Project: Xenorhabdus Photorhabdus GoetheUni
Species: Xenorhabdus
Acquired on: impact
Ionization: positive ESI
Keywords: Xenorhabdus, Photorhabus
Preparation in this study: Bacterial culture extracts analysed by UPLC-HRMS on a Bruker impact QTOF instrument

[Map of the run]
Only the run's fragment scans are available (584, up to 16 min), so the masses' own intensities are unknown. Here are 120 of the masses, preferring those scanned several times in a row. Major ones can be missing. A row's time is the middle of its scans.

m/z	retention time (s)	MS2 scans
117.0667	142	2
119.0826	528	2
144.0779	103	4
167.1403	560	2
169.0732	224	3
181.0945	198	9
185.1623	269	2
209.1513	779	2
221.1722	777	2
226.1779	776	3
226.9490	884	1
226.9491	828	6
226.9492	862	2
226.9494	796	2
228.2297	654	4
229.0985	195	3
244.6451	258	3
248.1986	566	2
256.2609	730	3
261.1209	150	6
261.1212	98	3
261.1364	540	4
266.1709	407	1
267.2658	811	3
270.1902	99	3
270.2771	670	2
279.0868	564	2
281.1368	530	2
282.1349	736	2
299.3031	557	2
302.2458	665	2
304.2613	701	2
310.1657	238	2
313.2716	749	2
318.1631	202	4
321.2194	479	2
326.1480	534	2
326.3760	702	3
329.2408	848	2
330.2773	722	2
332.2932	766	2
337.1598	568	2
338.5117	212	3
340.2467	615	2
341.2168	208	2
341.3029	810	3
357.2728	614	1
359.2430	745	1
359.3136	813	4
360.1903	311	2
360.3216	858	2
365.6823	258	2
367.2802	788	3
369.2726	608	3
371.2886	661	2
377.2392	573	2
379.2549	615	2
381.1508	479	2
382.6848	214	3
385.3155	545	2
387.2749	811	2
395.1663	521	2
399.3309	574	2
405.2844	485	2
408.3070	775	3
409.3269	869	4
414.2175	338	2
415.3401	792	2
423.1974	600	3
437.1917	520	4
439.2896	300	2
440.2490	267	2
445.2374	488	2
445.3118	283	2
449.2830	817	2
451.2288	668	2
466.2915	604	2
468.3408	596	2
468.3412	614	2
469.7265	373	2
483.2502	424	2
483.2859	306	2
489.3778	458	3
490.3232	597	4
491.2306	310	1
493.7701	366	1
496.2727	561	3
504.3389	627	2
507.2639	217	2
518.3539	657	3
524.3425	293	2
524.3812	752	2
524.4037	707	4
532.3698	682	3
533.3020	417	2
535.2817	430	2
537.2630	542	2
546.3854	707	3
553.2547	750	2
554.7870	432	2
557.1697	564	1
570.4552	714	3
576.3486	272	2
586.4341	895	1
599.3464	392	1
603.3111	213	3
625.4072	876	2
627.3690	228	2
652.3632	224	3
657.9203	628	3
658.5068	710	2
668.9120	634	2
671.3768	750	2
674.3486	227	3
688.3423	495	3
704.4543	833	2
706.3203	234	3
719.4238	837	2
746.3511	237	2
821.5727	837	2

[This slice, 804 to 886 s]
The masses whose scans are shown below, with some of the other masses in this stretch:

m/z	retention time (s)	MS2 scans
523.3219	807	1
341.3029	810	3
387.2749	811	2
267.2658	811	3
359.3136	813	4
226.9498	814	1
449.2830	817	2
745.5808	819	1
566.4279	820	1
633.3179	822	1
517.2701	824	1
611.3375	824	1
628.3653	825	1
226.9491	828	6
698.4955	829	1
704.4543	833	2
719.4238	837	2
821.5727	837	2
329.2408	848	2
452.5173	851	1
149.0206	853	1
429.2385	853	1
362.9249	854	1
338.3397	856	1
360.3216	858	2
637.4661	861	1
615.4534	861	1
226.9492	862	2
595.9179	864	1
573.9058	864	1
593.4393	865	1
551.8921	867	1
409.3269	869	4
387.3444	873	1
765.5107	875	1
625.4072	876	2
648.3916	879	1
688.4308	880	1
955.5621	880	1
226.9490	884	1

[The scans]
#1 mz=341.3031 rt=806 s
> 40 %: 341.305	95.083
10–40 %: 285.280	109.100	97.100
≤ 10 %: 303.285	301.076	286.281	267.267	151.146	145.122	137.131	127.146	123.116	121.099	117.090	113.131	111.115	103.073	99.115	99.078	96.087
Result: Fragments with one fitting formula: 145.122 C8H17O2+, 137.131 C10H17+, 123.116 C9H15+, 117.090 C6H13O2+, 113.131 C8H17+, 97.100 C7H13+.

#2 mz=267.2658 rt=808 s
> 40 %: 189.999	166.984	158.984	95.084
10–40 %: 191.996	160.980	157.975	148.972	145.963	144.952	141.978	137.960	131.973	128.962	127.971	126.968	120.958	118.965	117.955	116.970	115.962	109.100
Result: Best ion formula, uncertain: C18H35O+. A better scan would help confirm this. Much of the strong signal is not assigned to this ion.

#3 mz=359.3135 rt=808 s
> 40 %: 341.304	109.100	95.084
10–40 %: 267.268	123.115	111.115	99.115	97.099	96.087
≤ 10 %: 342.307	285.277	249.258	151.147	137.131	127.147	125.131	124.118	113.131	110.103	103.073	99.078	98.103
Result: Ion formula C21H43O4+; adduct and structure open. A better scan would help confirm this.

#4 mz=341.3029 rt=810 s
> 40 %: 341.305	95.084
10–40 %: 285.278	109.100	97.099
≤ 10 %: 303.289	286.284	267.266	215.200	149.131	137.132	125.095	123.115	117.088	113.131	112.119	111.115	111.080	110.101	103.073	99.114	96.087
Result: Fragments with one fitting formula: 137.132 C10H17+, 125.095 C8H13O+, 113.131 C8H17+, 111.115 C8H15+, 109.100 C8H13+.

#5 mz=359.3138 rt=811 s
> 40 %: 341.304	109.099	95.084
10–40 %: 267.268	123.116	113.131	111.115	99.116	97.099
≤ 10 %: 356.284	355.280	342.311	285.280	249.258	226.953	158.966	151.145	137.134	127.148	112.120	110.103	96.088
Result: Ion formula C21H43O4+; adduct and structure open. A better scan would help confirm this. Much of the strong signal is not assigned to this ion.

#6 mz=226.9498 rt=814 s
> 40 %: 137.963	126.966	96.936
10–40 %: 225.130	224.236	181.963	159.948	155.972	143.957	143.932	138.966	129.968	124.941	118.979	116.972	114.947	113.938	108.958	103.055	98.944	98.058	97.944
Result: Reads as salt cluster ion. Confidence 0.65.

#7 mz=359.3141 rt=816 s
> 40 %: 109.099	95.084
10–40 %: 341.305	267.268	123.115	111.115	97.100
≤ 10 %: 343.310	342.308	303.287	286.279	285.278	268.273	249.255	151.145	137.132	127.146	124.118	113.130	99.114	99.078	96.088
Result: Ion formula C21H43O4+; adduct and structure open. A better scan would help confirm this.

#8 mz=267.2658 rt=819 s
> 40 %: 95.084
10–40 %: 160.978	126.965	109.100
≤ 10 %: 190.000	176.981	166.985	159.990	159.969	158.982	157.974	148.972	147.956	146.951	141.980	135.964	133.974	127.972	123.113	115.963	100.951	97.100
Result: Best ion formula, uncertain: C18H35O+. A better scan would help confirm this. Much of the strong signal is not assigned to this ion.

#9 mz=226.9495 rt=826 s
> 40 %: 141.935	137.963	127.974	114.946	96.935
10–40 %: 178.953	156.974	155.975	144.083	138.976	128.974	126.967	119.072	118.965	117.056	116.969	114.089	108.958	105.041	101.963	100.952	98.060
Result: Reads as salt cluster ion. Confidence 0.65.

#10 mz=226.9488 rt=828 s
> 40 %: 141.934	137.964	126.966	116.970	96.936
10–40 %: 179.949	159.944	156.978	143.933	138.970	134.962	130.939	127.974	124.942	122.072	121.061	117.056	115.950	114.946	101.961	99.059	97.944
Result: Reads as salt cluster ion. Confidence 0.65.

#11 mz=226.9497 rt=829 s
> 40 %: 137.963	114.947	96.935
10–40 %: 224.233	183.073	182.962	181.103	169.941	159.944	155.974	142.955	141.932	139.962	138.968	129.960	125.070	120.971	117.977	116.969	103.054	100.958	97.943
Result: Reads as salt cluster ion. Confidence 0.65.

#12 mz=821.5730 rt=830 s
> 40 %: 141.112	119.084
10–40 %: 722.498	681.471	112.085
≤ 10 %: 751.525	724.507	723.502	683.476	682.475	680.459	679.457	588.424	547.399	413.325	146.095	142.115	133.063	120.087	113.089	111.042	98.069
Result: Fragments with one fitting formula: 141.112 C6H13N4+, 119.084 C9H11+.

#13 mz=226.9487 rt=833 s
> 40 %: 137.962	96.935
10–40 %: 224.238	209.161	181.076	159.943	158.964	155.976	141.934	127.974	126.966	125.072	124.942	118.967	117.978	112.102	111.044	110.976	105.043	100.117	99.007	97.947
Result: Reads as salt cluster ion. Confidence 0.65.

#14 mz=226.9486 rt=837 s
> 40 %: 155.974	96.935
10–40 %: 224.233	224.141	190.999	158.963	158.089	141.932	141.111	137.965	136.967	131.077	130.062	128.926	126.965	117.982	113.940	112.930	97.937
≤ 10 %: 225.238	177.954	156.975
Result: Reads as salt cluster ion. Confidence 0.65.

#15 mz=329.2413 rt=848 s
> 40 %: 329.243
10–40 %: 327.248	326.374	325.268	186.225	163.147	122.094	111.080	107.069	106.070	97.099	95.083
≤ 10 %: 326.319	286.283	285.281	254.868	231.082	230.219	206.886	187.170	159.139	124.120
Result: Fragments with one fitting formula: 163.147 C12H19+, 111.080 C7H11O+, 107.069 C4H11O3+.

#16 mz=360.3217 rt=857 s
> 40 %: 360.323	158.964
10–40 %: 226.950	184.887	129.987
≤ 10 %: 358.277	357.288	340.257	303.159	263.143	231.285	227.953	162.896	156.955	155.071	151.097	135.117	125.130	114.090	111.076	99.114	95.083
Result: Ion formula C22H43NNaO+; adduct and structure open. Another ion of the same compound would help confirm this. Much of the strong signal is not assigned to this ion.

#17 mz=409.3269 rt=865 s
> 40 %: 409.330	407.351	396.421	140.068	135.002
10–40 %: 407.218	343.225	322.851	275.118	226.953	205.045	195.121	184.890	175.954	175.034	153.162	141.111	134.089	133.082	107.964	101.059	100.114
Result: Fragments with one fitting formula: 153.162 C11H21+, 101.059 C5H9O2+.

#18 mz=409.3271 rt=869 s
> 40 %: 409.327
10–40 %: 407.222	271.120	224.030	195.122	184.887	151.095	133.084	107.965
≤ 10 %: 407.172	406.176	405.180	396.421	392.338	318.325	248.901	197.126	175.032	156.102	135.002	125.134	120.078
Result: Best ion formula, uncertain: C23H46NaO4+. Another ion of the same compound would help confirm this.

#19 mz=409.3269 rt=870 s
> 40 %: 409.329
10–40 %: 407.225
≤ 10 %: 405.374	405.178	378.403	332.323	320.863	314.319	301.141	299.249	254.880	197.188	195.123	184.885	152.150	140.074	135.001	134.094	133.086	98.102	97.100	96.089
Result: Fragments with one fitting formula: 97.100 C7H13+.

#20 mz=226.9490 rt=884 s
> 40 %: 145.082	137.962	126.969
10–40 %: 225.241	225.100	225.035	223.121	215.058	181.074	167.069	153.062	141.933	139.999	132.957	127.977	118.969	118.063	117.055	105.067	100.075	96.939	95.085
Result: No confident match or formula.

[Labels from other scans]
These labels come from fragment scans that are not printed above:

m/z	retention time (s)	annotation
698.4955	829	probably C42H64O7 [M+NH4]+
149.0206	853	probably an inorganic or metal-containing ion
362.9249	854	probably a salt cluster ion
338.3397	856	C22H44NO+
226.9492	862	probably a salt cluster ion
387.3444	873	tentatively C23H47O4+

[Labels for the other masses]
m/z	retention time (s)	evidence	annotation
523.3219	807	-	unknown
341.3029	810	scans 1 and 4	unknown
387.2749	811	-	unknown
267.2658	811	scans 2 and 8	tentatively C18H35O+ (the spectrum may be mixed)
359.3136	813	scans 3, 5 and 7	probably C21H43O4+
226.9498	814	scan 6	probably a salt cluster ion
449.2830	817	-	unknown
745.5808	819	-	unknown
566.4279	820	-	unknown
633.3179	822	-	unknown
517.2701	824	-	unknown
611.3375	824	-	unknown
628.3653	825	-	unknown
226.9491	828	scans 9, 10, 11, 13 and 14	probably a salt cluster ion
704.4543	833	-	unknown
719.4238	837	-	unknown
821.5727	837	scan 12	unknown
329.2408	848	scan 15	unknown
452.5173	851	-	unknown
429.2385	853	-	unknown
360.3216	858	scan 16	probably C22H43NNaO+ (the spectrum may be mixed)
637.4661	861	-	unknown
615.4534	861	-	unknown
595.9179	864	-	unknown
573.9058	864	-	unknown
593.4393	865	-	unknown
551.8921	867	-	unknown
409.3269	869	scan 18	tentatively C23H46NaO4+
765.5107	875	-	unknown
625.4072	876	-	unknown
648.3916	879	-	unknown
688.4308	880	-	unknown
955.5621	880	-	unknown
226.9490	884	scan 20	unknown